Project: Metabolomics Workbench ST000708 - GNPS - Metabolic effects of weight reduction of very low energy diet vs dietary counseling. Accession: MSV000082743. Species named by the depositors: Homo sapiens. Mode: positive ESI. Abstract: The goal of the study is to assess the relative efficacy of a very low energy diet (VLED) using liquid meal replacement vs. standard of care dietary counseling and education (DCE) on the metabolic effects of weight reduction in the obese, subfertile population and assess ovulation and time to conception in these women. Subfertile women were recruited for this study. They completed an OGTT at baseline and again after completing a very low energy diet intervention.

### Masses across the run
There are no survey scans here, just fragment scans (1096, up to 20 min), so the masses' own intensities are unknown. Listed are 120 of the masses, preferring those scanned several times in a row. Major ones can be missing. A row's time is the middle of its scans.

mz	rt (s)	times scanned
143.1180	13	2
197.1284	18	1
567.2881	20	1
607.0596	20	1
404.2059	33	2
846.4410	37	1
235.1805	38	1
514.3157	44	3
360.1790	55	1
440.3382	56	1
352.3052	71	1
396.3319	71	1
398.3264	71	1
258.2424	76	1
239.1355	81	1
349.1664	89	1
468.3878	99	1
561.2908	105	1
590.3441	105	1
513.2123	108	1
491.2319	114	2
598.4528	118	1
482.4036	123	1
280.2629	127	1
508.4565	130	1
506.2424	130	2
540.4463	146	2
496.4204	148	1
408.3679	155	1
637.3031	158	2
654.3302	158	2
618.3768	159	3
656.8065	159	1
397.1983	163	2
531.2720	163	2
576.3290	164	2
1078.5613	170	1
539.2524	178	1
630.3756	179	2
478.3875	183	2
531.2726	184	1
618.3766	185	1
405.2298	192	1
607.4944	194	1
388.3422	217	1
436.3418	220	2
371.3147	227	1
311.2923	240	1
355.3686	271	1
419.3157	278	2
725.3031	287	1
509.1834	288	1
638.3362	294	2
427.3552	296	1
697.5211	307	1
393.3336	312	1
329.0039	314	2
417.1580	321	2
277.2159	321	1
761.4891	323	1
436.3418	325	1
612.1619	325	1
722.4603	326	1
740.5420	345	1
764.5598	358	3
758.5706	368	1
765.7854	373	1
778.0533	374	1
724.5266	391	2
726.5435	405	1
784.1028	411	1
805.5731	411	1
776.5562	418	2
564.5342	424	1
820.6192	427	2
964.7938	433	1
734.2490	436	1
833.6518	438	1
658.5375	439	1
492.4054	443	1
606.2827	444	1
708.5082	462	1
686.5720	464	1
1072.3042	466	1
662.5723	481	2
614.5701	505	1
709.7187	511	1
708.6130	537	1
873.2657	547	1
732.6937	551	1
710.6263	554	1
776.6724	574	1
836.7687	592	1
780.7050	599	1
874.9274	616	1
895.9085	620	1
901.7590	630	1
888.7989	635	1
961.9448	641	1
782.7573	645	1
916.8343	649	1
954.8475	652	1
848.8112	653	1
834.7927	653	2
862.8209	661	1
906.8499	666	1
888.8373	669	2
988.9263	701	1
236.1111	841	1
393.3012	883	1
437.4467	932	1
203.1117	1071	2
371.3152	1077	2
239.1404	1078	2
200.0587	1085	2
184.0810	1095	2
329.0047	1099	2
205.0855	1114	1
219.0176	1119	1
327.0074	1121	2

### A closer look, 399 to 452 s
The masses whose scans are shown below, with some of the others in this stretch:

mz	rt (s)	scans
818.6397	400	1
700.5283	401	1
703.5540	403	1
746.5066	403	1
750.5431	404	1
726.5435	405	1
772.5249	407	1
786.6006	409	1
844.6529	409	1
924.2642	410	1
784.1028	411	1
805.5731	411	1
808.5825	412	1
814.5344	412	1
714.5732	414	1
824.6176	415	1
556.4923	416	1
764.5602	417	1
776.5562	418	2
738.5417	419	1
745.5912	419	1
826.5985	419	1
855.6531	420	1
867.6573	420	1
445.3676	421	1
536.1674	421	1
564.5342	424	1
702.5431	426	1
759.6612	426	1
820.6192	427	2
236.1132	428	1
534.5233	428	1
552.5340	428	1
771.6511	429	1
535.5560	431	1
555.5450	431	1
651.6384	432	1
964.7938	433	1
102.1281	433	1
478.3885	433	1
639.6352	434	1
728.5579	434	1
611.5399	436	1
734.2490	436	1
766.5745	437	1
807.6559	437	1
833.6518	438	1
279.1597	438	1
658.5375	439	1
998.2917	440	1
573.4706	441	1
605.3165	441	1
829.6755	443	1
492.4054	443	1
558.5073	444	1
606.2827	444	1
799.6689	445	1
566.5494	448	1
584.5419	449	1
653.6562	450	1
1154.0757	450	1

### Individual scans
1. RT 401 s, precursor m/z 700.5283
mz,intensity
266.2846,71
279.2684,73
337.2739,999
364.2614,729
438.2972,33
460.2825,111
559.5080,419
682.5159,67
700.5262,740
A weak lead: PE O-34:3, C39H74NO7P, [M+H]+. Confidence 0.58.
Annotated peaks: m/z 266.2846 C18H36N+ | m/z 279.2684 C19H35O+ | m/z 337.2739 C21H37O3+ | m/z 460.2825 C23H43NO6P+ | m/z 559.5080 C37H67O3+ | m/z 682.5159 C39H73NO6P+ | m/z 700.5262 C39H75NO7P+ (precursor)

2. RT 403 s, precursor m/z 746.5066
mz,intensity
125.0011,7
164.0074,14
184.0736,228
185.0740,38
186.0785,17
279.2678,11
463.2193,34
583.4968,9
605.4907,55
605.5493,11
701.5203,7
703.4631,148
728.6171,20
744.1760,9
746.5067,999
Tentative composition C41H74NNaO7P+. A better scan would help confirm this. Confidence 0.72.
Annotated peaks: m/z 164.0074 C2H8NNaO4P+ | m/z 463.2193 C23H37NaO6P+ | m/z 605.4907 C39H66NaO3+ | m/z 703.4631 C39H69NaO7P+ | m/z 746.5067 C41H74NNaO7P+ (precursor)

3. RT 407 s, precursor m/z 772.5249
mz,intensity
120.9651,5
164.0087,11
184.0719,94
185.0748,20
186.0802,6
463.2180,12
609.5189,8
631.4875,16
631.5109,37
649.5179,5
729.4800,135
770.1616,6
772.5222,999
Tentative composition C43H76NNaO7P+. Confidence 0.79. Class: Glycerophospholipids.
Annotated peaks: m/z 164.0087 C2H8NNaO4P+ | m/z 729.4800 C41H71NaO7P+ | m/z 772.5222 C43H76NNaO7P+ (precursor)

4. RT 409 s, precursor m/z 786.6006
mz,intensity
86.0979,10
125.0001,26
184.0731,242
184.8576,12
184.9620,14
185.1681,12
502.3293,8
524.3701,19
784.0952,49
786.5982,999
Lipid: PC 36:2 (C44H84NO8P, [M+H]+).
Annotated peaks: m/z 125.0001 C2H6O4P+ | m/z 184.0731 C5H15NO4P+ | m/z 524.3701 C26H55NO7P+ | m/z 786.5982 C44H85NO8P+ (precursor)

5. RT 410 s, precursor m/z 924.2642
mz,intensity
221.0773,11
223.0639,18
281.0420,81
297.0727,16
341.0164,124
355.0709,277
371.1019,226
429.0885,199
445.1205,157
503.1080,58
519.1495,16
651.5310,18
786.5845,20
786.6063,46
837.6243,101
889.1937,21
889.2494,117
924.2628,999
Reads as siloxane background ion. Confidence 0.95.

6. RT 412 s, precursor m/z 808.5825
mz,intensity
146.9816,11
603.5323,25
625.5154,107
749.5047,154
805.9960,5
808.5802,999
Elutes with scan 4, and together they fit one molecule, C44H84NO8P, as [M+H]+ there and [M+Na]+ here. The ion is then C44H84NNaO8P+.
Annotated peaks: m/z 146.9816 C2H5NaO4P+ | m/z 749.5047 C41H75NaO8P+ | m/z 808.5802 C44H84NNaO8P+ (precursor)

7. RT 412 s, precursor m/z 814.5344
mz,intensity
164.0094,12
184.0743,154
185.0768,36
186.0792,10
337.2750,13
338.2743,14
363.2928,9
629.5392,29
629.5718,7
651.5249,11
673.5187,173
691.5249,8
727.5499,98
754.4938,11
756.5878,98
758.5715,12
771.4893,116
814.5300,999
Tentative composition C45H78NNaO8P+. Confidence 0.78.
Annotated peaks: m/z 164.0094 C2H8NNaO4P+ | m/z 337.2750 C21H37O3+ | m/z 771.4893 C43H73NaO8P+ | m/z 814.5300 C45H78NNaO8P+ (precursor)

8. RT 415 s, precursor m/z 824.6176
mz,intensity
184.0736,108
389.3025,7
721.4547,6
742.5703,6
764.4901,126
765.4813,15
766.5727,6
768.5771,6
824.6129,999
Tentative composition C47H87NO8P+.

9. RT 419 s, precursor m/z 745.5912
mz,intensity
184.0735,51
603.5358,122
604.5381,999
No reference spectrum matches. Ranked ion formulas (unconfirmed): C41H81N2O9+, score 0.15.

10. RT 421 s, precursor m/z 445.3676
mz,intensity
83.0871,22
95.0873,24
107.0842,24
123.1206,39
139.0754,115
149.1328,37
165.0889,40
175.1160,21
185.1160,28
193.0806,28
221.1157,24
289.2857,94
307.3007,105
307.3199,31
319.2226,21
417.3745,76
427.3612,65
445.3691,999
Tentative composition C29H49O3+. A better scan would help confirm this.

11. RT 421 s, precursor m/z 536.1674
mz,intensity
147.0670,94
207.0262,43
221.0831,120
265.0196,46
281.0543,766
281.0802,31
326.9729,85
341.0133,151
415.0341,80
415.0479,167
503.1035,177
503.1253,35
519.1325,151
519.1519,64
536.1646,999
Reads as siloxane background ion. Confidence 0.95.

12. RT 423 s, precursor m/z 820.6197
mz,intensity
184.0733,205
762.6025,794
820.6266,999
Tentative composition C48H87NO7P+. A better scan would help confirm this.

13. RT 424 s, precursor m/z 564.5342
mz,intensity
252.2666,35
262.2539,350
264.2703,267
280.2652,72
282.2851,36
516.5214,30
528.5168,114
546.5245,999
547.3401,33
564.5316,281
A weak lead: Cer 36:2;O2, C36H69NO3, [M+H]+. Confidence 0.58.
Annotated peaks: m/z 262.2539 C18H32N+ | m/z 264.2703 C18H34N+ | m/z 280.2652 C18H34NO+ | m/z 528.5168 C36H66NO+ | m/z 546.5245 C36H68NO2+ | m/z 564.5316 C36H70NO3+ (precursor)

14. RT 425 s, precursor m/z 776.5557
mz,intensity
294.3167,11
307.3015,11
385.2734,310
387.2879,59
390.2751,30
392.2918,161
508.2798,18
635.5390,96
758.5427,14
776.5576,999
A weak lead: PE O-40:7, C45H78NO7P, [M+H]+. Confidence 0.51.
Annotated peaks: m/z 387.2879 C25H39O3+ | m/z 390.2751 C20H41NO4P+ | m/z 392.2918 C20H43NO4P+ | m/z 508.2798 C27H43NO6P+ | m/z 776.5576 C45H79NO7P+ (precursor)

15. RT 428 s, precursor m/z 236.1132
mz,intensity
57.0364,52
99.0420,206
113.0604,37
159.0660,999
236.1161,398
Tentative composition C10H14N5O2+. Confidence 0.51.
Annotated peaks: m/z 159.0660 C8H7N4+ | m/z 236.1161 C10H14N5O2+ (precursor)

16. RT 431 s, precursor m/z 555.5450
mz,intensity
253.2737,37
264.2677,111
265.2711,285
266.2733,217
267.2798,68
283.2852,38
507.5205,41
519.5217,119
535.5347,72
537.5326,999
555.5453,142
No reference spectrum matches. Ranked ion formulas (unconfirmed): C34H71N2O3+, score 0.93. The first would be C34H70N2O3 as [M+H]+. If C34H71N2O3+: fragment formulas: 537.5326 C34H69N2O2+, 519.5217 C34H67N2O+, 267.2798 C17H35N2+, 264.2677 C18H34N+.

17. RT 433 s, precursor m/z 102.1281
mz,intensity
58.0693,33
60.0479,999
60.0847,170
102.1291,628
Tentative composition C6H16N+. Much of the strong signal is not assigned to this ion.

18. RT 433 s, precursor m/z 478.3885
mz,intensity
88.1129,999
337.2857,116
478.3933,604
Tentative composition C29H52NO4+. Confidence 0.89. Class: Steroids and steroid derivatives.
Annotated peaks: m/z 88.1129 C5H14N+ | m/z 478.3933 C29H52NO4+ (precursor)

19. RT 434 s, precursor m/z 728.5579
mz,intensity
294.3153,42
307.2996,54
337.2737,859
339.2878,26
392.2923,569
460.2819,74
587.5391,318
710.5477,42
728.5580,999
A weak lead: PE O-36:3, C41H78NO7P, [M+H]+. Confidence 0.52.
Annotated peaks: m/z 294.3153 C20H40N+ | m/z 307.2996 C21H39O+ | m/z 337.2737 C21H37O3+ | m/z 392.2923 C20H43NO4P+ | m/z 460.2819 C23H43NO6P+ | m/z 587.5391 C39H71O3+ | m/z 710.5477 C41H77NO6P+ | m/z 728.5580 C41H79NO7P+ (precursor)

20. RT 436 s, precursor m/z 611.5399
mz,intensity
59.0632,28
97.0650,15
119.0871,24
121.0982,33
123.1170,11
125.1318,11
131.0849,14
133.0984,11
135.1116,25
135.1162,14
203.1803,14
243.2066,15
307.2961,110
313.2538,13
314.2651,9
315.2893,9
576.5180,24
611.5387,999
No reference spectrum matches. Formula: undetermined. Low-mass fragments fit 125.1318 C9H17+, 123.1170 C9H15+.

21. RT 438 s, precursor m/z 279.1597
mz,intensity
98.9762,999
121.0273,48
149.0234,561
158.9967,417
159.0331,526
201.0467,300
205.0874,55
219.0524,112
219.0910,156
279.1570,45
Reads as calcium adduct ion (CaC10H27N2O4+). Confidence 0.73.

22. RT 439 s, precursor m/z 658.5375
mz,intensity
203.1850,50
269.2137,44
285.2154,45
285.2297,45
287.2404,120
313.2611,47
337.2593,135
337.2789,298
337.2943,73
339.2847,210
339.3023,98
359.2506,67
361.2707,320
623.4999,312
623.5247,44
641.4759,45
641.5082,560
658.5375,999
Tentative composition C41H72NO5+. A better scan would help confirm this.

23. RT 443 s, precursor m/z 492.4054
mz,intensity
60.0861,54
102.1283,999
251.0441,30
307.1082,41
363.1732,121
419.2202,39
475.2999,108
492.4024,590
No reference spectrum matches. Ranked ion formulas (unconfirmed): C30H54NO4+, score 0.10. Low-mass fragments fit 102.1283 C6H16N+.

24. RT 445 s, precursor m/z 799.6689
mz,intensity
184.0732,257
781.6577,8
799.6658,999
Likely formula C46H91N2O6P ([M+H]+, ion C46H92N2O6P+). Confidence 0.90. Class: Sphingolipids.
Annotated peaks: m/z 184.0732 C5H15NO4P+ | m/z 799.6658 C46H92N2O6P+ (precursor)

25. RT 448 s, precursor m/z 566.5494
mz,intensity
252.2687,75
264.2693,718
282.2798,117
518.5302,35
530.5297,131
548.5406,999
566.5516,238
Fragments are those of a ceramide. Mass fits Cer 18:1;O2/18:0, C36H71NO3, as [M+H]+.
Annotated peaks: m/z 252.2687 C17H34N+ | m/z 264.2693 C18H34N+ | m/z 282.2798 C18H36NO+ | m/z 530.5297 C36H68NO+ | m/z 548.5406 C36H70NO2+ | m/z 566.5516 C36H72NO3+ (precursor)

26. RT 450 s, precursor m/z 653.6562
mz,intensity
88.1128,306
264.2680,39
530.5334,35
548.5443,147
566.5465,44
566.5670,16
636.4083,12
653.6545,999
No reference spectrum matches. Ranked ion formulas (unconfirmed): C41H85N2O3+, score 0.18. Low-mass fragments fit 88.1128 C5H14N+.

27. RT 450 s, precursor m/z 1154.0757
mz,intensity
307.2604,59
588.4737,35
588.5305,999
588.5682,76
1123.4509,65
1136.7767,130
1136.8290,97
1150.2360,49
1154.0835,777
Elutes with scan 25, and together they fit one molecule, C36H71NO3, as [M+H]+ there and [2M+Na]+ here. That would make the ion C72H142N2NaO6+.

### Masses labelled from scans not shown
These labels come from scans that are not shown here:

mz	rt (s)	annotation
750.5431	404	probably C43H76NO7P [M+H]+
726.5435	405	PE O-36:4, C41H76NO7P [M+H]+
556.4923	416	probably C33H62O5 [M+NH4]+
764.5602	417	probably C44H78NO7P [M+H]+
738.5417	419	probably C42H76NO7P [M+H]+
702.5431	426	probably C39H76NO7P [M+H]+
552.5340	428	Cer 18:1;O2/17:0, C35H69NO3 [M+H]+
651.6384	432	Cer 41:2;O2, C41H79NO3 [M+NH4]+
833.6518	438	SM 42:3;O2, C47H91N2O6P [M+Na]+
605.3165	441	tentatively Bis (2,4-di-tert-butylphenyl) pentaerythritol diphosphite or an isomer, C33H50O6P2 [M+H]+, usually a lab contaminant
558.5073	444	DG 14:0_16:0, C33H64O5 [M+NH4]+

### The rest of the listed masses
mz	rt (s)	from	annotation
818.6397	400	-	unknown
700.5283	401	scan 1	tentatively PE O-34:3, C39H74NO7P [M+H]+
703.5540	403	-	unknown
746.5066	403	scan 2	tentatively C41H74NNaO7P+
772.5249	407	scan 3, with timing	probably [M+Na]+ of the molecule that gives 750.5431 (C43H76NO7P)
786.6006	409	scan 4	PC 36:2, C44H84NO8P [M+H]+
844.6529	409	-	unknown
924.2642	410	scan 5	probably a siloxane background ion
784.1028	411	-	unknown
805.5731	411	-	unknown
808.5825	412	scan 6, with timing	probably [M+Na]+ of the molecule that gives 786.6006 (PC 36:2)
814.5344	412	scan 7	tentatively C45H78NNaO8P+
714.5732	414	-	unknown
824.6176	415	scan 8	tentatively C47H87NO8P+
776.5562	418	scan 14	tentatively PE O-40:7, C45H78NO7P [M+H]+
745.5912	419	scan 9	unknown
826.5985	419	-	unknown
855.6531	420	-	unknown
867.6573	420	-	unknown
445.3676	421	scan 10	tentatively C29H49O3+
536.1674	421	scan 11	probably a siloxane background ion
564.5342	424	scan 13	tentatively Cer 36:2;O2, C36H69NO3 [M+H]+
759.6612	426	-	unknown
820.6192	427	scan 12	tentatively C48H87NO7P+
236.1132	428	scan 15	tentatively C10H14N5O2+
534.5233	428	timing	probably [M+H-H2O]+ of the molecule that gives 552.5340 (Cer 18:1;O2/17:0)
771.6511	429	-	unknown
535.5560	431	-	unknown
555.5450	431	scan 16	unknown
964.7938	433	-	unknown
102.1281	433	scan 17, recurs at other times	tentatively C6H16N+ (the spectrum may be mixed) (perhaps background, or a peak's tail)
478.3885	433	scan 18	tentatively C29H52NO4+
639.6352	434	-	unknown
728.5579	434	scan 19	tentatively PE O-36:3, C41H78NO7P [M+H]+
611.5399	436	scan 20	unknown
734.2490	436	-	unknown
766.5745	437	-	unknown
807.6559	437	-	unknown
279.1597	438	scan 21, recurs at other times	probably a calcium adduct ion (perhaps background, or a peak's tail)
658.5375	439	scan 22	tentatively C41H72NO5+
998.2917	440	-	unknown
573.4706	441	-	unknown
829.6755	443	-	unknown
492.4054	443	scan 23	unknown
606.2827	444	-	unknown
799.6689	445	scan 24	probably C46H91N2O6P [M+H]+
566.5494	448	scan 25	Cer 18:1;O2/18:0, C36H71NO3 [M+H]+
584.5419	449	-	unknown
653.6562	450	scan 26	unknown
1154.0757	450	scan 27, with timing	probably [2M+Na]+ of the molecule that gives 566.5494 (Cer 18:1;O2/18:0)

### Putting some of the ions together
- At 404 s, 2 masses probably come from one molecule, C43H76NO7P: 750.5431 [M+H]+ and 772.5249 [M+Na]+.
- At 409 s, 2 masses probably come from one molecule, PC 36:2 (C44H84NO8P): 786.6006 [M+H]+ and 808.5825 [M+Na]+.
- At 428 s, 2 masses probably come from one molecule, Cer 18:1;O2/17:0 (C35H69NO3): 552.5340 [M+H]+ and 534.5233 [M+H-H2O]+.
- At 448 s, 2 masses probably come from one molecule, Cer 18:1;O2/18:0 (C36H71NO3): 566.5494 [M+H]+ and 1154.0757 [2M+Na]+.